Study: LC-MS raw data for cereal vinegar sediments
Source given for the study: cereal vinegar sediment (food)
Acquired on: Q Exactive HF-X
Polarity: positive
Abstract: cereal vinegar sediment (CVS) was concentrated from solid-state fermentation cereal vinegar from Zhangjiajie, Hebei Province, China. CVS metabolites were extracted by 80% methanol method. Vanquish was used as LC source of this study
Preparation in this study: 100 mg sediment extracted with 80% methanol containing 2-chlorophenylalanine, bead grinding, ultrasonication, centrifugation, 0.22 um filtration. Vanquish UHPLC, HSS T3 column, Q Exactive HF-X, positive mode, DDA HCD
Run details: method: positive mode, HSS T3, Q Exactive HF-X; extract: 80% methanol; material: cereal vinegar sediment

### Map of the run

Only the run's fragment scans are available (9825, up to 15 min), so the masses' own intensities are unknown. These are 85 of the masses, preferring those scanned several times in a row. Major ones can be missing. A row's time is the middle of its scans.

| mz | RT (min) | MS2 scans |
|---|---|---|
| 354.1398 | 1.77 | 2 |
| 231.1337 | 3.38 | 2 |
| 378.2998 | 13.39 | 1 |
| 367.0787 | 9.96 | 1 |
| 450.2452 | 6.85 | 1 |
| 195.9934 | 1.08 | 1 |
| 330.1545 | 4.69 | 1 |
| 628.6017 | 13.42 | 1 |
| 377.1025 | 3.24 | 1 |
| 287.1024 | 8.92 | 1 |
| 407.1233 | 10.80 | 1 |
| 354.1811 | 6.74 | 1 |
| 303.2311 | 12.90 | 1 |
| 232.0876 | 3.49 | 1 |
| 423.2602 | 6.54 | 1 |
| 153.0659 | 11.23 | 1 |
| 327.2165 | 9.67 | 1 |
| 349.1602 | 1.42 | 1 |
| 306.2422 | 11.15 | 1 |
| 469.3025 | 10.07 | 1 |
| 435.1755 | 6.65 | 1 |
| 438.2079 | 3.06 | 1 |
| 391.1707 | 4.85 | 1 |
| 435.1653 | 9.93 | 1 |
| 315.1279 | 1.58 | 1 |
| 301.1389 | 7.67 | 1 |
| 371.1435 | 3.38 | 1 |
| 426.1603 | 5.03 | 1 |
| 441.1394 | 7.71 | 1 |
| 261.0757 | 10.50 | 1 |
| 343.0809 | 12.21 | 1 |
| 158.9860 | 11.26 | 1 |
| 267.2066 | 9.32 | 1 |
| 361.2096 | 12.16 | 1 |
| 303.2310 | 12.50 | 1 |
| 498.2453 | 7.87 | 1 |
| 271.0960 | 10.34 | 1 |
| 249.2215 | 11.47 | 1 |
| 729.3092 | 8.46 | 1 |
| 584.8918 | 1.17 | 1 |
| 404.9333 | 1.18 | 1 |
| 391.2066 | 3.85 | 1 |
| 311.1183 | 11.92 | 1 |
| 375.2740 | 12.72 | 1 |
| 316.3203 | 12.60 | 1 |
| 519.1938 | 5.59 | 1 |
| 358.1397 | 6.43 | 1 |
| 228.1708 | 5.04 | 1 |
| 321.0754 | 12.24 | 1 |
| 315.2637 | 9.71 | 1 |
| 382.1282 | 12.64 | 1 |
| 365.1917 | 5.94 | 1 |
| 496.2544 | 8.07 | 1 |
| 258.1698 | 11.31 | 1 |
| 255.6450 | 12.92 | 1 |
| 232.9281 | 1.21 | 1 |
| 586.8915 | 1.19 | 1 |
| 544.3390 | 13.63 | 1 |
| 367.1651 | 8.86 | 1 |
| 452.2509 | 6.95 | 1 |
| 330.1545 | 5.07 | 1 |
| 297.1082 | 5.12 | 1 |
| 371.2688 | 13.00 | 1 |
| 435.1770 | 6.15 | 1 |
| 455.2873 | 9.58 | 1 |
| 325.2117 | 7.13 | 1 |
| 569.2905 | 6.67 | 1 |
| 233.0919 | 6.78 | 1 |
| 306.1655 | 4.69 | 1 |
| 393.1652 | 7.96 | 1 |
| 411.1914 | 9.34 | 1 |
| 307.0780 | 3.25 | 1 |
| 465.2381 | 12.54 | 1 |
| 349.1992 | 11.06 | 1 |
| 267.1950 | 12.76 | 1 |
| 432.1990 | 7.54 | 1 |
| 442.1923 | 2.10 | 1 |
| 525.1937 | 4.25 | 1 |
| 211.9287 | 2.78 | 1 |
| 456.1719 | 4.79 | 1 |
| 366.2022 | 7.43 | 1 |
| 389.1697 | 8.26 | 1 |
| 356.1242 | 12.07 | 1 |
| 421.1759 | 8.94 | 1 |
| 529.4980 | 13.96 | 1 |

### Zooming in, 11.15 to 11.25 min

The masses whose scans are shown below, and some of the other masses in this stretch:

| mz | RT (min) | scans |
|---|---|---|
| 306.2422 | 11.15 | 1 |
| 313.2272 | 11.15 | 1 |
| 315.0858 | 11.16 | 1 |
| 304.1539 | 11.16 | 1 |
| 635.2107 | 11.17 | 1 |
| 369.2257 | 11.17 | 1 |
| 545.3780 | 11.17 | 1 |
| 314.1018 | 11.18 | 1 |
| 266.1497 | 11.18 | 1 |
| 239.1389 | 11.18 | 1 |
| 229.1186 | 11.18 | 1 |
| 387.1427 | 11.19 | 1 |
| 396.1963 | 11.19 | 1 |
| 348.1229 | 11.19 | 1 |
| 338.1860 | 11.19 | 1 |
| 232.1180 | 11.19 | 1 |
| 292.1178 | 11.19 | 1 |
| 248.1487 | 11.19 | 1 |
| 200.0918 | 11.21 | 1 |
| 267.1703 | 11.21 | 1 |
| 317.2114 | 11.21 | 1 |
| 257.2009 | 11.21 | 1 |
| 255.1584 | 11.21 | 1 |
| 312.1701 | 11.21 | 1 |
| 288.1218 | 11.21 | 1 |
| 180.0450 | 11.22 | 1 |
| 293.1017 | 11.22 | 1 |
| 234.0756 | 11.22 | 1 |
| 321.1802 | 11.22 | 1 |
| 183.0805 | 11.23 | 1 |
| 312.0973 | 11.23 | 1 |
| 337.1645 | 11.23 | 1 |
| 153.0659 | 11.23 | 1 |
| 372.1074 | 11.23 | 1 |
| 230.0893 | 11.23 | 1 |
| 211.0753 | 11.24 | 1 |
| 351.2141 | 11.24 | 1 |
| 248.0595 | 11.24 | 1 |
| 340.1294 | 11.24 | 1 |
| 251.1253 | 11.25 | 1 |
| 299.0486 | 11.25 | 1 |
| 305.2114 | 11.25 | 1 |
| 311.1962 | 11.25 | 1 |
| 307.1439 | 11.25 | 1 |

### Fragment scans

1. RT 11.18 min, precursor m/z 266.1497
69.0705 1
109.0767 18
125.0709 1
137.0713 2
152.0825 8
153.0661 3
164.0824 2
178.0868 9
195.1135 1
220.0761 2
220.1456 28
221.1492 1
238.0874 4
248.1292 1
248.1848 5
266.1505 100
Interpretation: C13H20N3O3+; most likely C13H19N3O3 as [M+H]+. No structure assigned. Confidence 0.88. Class: Carboxylic acids and derivatives.
Peak formulas, by exact mass: 266.1505 C13H20N3O3+ precursor; 220.1456 C12H18N3O+ (CH2O2 lost); 195.1135 C10H15N2O2+ (C3H5NO lost); 178.0868 C10H12NO2+ (C3H8N2O lost); 164.0824 C8H10N3O+; 153.0661 C7H9N2O2+; 152.0825 C7H10N3O+; 137.0713 C7H9N2O+; 125.0709 C6H9N2O+; 109.0767 C6H9N2+; 69.0705 C5H9+

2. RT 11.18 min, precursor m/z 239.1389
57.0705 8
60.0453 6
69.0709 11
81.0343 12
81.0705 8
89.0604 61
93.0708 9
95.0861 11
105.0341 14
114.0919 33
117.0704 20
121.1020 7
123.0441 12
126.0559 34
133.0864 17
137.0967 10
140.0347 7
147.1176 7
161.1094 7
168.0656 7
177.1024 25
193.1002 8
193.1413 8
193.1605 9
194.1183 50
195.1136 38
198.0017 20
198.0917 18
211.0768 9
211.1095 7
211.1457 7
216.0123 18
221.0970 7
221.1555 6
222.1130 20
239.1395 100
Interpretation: Ion formula probably C12H19N2O3+. Confidence 0.85.
Chance of each structure for C12H18N2O3 [M+H]+: Secobarbital, C=CCC1(C(C)CCC)C(O)=NC(=O)N=C1O, p=0.11; none of these, p=0.89
Peak formulas, by exact mass: 239.1395 C12H19N2O3+ precursor; 222.1130 C12H16NO3+ (NH3 lost); 211.1457 C11H19N2O2+ (CO lost); 211.1095 C10H15N2O3+ (C2H4 lost); 195.1136 C10H15N2O2+ (C2H4O lost); 194.1183 C11H16NO2+ (CH3NO lost); 177.1024 C10H13N2O+ (C2H6O2 lost); 168.0656 C8H10NO3+ (C4H9N lost); 147.1176 C11H15+ (CH4N2O3 lost); 140.0347 C6H6NO3+ (C6H13N lost); 137.0967 C9H13O+; 126.0559 C6H8NO2+; 123.0441 C7H7O2+; 121.1020 C9H13+; 117.0704 C9H9+; 114.0919 C6H12NO+; 105.0341 C7H5O+; 95.0861 C7H11+; 93.0708 C7H9+; 81.0705 C6H9+; 81.0343 C5H5O+; 69.0709 C5H9+; 60.0453 C2H6NO+; 57.0705 C4H9+

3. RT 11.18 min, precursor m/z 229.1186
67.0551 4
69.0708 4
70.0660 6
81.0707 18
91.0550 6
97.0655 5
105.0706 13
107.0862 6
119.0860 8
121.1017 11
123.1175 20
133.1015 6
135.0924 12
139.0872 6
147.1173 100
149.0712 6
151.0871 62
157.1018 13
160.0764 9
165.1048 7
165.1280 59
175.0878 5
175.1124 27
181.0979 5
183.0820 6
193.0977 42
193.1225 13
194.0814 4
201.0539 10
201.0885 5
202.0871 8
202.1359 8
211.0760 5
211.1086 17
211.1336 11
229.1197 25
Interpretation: Ion formula C10H17N2O4+; adduct and structure open. A better scan would help confirm this.

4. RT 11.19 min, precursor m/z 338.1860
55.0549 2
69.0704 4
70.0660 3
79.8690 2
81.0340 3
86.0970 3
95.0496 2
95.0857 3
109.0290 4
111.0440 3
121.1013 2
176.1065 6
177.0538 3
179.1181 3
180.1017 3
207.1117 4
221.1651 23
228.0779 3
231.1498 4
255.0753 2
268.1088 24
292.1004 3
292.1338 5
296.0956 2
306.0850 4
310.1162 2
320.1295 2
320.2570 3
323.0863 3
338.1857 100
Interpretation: Tentative formulas, best first: C20H24N3O2+, score 0.57. Top candidate: [M+H]+ of C20H23N3O2. If C20H24N3O2+: fragment formulas: 292.1338 C19H18NO2+, 268.1088 C15H14N3O2+, 231.1498 C14H19N2O+, 228.0779 C12H10N3O2+, 179.1181 C10H15N2O+, 121.1013 C9H13+, 111.0440 C6H7O2+, 109.0290 C6H5O2+, 95.0857 C7H11+, 95.0496 C6H7O+, 86.0970 C5H12N+, 81.0340 C5H5O+, 70.0660 C4H8N+, 69.0704 C5H9+, 55.0549 C4H7+.

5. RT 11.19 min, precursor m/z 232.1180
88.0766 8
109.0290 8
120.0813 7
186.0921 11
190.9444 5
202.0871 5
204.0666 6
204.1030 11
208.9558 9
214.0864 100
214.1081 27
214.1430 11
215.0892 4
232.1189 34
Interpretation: Ion formula probably C10H18NO5+. A better scan would help confirm this.

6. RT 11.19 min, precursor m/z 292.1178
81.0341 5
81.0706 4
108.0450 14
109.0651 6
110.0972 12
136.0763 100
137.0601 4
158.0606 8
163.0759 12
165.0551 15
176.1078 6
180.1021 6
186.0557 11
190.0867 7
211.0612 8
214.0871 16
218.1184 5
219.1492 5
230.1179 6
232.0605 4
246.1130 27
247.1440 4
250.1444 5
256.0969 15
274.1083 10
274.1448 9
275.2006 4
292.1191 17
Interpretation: C15H18NO5+; most likely C15H17NO5 as [M+H]+. No structure assigned. Confidence 0.85.
Peak formulas, by exact mass: 292.1191 C15H18NO5+ precursor; 274.1083 C15H16NO4+ (H2O lost); 246.1130 C14H16NO3+ (CH2O2 lost); 232.0605 C12H10NO4+ (C3H8O lost); 230.1179 C14H16NO2+ (CH2O3 lost); 218.1184 C13H16NO2+ (C2H2O3 lost); 214.0871 C13H12NO2+ (C2H6O3 lost); 211.0612 C10H11O5+ (C5H7N lost); 190.0867 C11H12NO2+; 186.0557 C11H8NO2+; 180.1021 C10H14NO2+; 176.1078 C11H14NO+; 165.0551 C9H9O3+; 163.0759 C10H11O2+; 158.0606 C10H8NO+; 137.0601 C8H9O2+; 136.0763 C8H10NO+; 110.0972 C7H12N+; 109.0651 C7H9O+; 108.0450 C6H6NO+; 81.0706 C6H9+; 81.0341 C5H5O+

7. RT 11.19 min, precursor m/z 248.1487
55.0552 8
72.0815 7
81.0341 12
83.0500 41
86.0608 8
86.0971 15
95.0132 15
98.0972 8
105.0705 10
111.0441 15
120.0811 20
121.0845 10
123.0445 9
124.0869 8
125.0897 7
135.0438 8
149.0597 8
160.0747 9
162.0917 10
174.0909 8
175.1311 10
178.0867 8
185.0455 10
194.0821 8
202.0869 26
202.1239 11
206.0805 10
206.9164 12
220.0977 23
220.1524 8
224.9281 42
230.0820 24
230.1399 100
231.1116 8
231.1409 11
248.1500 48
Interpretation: Ion formula probably C11H22NO5+. The call may need more than this one scan. Confidence 0.53.
Chance of each structure for C11H21NO5 [M+H]+: OCC1OC(O)(CN2CCCCC2)C(O)C1O, p=0.13; 2-(piperidin-1-ylmethyl)oxane-2,3,4,5-tetrol, OC1COC(O)(CN2CCCCC2)C(O)C1O, p=0.06; OCC1(O)OC(CN2CCCCC2)C(O)C1O, p=0.03; none of these, p=0.78
Peak formulas, by exact mass: 248.1500 C11H22NO5+ precursor; 230.1399 C11H20NO4+ (H2O lost); 178.0867 C10H12NO2+; 162.0917 C10H12NO+; 149.0597 C9H9O2+; 135.0438 C8H7O2+; 123.0445 C7H7O2+; 120.0811 C8H10N+; 111.0441 C6H7O2+; 105.0705 C8H9+; 98.0972 C6H12N+; 95.0132 C5H3O2+; 86.0971 C5H12N+; 86.0608 C4H8NO+; 83.0500 C5H7O+; 81.0341 C5H5O+; 72.0815 C4H10N+; 55.0552 C4H7+

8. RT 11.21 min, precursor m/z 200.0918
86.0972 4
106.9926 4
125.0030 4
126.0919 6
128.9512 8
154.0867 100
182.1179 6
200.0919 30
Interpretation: Ion formula C9H14NO4+; adduct and structure open. Confidence 0.99. Class: Carboxylic acids and derivatives.
Peak formulas, by exact mass: 200.0919 C9H14NO4+ precursor; 154.0867 C8H12NO2+ (CH2O2 lost); 126.0919 C7H12NO+ (C2H2O3 lost); 86.0972 C5H12N+

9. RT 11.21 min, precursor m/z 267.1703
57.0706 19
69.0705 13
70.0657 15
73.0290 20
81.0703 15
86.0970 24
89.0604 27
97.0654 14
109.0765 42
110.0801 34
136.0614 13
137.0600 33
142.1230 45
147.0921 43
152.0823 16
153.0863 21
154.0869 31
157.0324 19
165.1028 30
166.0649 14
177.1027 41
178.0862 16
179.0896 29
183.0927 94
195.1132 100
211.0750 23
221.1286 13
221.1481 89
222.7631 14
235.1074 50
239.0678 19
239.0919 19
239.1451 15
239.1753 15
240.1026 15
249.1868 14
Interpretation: Neutral losses: C2H6O to 221.1286. By mass alone: 165.1028 C9H13N2O+, 154.0869 C8H12NO2+, 147.0921 C9H11N2+, 142.1230 C8H16NO+, 109.0765 C6H9N2+, 97.0654 C6H9O+, 89.0604 C4H9O2+, 86.0970 C5H12N+, 81.0703 C6H9+, 73.0290 C3H5O2+, 70.0657 C4H8N+, 69.0705 C5H9+, 57.0706 C4H9+. Commonly read as 89.0604 (polyethylene glycol unit), 86.0970 (leucine or isoleucine immonium), 70.0657 (proline immonium), though other structures fit.

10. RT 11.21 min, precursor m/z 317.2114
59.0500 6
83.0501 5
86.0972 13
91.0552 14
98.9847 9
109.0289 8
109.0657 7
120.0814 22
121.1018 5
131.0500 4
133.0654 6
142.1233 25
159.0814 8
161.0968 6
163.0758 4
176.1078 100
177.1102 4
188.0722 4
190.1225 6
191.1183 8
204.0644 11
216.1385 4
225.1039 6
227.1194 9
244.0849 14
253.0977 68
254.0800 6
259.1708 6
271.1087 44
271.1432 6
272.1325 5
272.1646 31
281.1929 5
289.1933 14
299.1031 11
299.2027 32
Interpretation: Neutral losses: H2O to 299.2027. By mass alone: 142.1233 C8H16NO+, 109.0657 C7H9O+, 109.0289 C6H5O2+, 91.0552 C7H7+, 86.0972 C5H12N+, 59.0500 C3H7O+.

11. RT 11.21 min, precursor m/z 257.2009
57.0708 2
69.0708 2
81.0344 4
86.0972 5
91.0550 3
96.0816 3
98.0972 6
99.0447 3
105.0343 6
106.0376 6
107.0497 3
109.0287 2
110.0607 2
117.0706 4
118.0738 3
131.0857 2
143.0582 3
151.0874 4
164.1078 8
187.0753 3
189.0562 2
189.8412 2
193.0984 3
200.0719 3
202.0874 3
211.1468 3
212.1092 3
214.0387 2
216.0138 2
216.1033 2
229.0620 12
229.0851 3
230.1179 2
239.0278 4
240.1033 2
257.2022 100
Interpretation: By mass alone: 131.0857 C10H11+, 117.0706 C9H9+, 98.0972 C6H12N+, 96.0816 C6H10N+, 91.0550 C7H7+, 86.0972 C5H12N+, 69.0708 C5H9+. Commonly read as 91.0550 (benzyl or tropylium), 86.0972 (leucine or isoleucine immonium), though other structures fit.

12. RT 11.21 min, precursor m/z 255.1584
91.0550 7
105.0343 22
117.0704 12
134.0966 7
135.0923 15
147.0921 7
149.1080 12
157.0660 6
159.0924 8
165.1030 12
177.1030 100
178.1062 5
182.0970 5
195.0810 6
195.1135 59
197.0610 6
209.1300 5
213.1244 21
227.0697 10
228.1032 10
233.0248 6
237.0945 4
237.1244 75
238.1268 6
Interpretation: By mass alone: 159.0924 C10H11N2+, 149.1080 C9H13N2+, 147.0921 C9H11N2+, 135.0923 C8H11N2+, 134.0966 C9H12N+, 91.0550 C7H7+.

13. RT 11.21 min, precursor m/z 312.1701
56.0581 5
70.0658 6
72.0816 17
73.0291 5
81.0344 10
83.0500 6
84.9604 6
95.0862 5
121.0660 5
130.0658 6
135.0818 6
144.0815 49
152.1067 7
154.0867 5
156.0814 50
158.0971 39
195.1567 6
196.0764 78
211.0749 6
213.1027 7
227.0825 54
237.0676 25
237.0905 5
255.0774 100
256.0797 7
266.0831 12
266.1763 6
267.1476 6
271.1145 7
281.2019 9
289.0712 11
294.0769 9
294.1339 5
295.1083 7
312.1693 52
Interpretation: By mass alone: 158.0971 C11H12N+, 156.0814 C11H10N+, 154.0867 C8H12NO2+, 144.0815 C10H10N+, 130.0658 C9H8N+, 121.0660 C8H9O+, 83.0500 C5H7O+, 81.0344 C5H5O+, 73.0291 C3H5O2+, 72.0816 C4H10N+, 70.0658 C4H8N+.

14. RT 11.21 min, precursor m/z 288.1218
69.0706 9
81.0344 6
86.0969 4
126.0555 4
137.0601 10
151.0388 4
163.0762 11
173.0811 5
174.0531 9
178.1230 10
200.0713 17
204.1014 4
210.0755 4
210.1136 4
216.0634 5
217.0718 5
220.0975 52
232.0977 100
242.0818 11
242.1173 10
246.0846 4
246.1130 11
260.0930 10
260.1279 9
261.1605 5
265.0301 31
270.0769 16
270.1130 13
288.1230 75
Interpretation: Ion formula probably C16H18NO4+. A better scan would help confirm this. Confidence 0.60.
Peak formulas, by exact mass: 288.1230 C16H18NO4+ precursor; 270.1130 C16H16NO3+ (H2O lost); 260.0930 C14H14NO4+ (C2H4 lost); 246.1130 C14H16NO3+ (C2H2O lost); 242.0818 C14H12NO3+ (C2H6O lost); 232.0977 C13H14NO3+ (C3H4O lost); 220.0975 C12H14NO3+ (C4H4O lost); 200.0713 C12H10NO2+ (C4H8O2 lost); 173.0811 C8H13O4+; 163.0762 C10H11O2+; 151.0388 C8H7O3+; 137.0601 C8H9O2+; 126.0555 C6H8NO2+; 86.0969 C5H12N+; 81.0344 C5H5O+; 69.0706 C5H9+

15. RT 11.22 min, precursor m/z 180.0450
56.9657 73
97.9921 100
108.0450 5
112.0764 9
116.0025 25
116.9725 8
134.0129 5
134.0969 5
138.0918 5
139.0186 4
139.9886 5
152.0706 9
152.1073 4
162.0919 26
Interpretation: Likely calcium adduct ion: CaC6H10N3O+. Confidence 0.94.

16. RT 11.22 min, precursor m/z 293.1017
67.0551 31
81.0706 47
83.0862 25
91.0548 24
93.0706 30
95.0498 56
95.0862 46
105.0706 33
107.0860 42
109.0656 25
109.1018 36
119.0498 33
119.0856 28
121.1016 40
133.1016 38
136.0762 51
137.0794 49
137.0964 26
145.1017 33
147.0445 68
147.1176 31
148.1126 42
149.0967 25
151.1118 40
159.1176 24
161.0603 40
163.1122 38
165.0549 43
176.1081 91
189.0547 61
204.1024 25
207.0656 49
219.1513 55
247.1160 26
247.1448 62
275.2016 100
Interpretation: Ion formula probably C15H17O6+. This ion alone may not settle the call. Confidence 0.67.
Peak formulas, by exact mass: 207.0656 C11H11O4+ (C4H6O2 lost); 189.0547 C11H9O3+; 165.0549 C9H9O3+; 163.1122 C11H15O+; 161.0603 C10H9O2+; 159.1176 C12H15+; 149.0967 C10H13O+; 147.1176 C11H15+; 147.0445 C9H7O2+; 145.1017 C11H13+; 137.0964 C9H13O+; 133.1016 C10H13+; 121.1016 C9H13+; 119.0856 C9H11+; 119.0498 C8H7O+; 109.1018 C8H13+; 109.0656 C7H9O+; 107.0860 C8H11+; 105.0706 C8H9+; 95.0862 C7H11+; 95.0498 C6H7O+; 93.0706 C7H9+; 91.0548 C7H7+; 83.0862 C6H11+; 81.0706 C6H9+; 67.0551 C5H7+

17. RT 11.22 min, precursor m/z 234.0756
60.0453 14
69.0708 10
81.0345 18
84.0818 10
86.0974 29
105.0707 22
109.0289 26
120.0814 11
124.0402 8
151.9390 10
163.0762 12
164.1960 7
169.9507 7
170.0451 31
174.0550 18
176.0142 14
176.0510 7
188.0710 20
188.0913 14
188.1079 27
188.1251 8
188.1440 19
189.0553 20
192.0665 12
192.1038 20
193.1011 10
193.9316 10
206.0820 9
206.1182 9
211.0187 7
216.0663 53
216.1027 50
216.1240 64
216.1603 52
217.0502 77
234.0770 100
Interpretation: Ion formula C12H12NO4+; adduct and structure open.

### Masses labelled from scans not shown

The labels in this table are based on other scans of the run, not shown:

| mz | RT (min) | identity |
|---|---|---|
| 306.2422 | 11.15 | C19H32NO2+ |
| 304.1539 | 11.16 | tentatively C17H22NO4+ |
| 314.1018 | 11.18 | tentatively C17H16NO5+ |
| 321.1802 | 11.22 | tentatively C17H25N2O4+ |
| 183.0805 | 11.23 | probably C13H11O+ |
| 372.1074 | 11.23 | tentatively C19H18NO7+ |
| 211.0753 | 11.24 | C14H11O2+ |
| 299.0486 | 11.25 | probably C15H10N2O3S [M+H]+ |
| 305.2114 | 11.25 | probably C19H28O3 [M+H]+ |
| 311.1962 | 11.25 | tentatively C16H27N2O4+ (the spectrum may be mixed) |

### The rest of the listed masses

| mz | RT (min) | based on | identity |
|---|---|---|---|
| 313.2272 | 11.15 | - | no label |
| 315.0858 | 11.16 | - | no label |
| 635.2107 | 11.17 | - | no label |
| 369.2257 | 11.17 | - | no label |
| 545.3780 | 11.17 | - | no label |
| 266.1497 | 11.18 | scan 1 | probably C13H19N3O3 [M+H]+ |
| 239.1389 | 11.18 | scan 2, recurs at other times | tentatively C12H19N2O3+ (perhaps background, or a peak's tail) |
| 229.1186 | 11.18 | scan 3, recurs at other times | probably C10H17N2O4+ (perhaps background, or a peak's tail) |
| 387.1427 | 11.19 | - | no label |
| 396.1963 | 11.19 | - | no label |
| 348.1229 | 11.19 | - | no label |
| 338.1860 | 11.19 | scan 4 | no label |
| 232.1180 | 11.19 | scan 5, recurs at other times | tentatively C10H18NO5+ (perhaps background, or a peak's tail) |
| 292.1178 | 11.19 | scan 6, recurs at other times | probably C15H17NO5 [M+H]+ (perhaps background, or a peak's tail) |
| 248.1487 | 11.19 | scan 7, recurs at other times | tentatively C11H22NO5+ (perhaps background, or a peak's tail) |
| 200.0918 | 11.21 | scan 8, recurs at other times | C9H14NO4+ (perhaps background, or a peak's tail) |
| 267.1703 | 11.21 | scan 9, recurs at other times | no label (perhaps background, or a peak's tail) |
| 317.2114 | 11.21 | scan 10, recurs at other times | no label (perhaps background, or a peak's tail) |
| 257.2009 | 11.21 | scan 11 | no label |
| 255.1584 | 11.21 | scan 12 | no label |
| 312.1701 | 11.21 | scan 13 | no label |
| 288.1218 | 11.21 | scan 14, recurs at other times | tentatively C16H18NO4+ (perhaps background, or a peak's tail) |
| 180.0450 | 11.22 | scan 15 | probably a calcium adduct ion |
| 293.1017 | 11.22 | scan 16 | tentatively C15H17O6+ |
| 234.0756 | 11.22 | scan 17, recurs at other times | probably C12H12NO4+ (perhaps background, or a peak's tail) |
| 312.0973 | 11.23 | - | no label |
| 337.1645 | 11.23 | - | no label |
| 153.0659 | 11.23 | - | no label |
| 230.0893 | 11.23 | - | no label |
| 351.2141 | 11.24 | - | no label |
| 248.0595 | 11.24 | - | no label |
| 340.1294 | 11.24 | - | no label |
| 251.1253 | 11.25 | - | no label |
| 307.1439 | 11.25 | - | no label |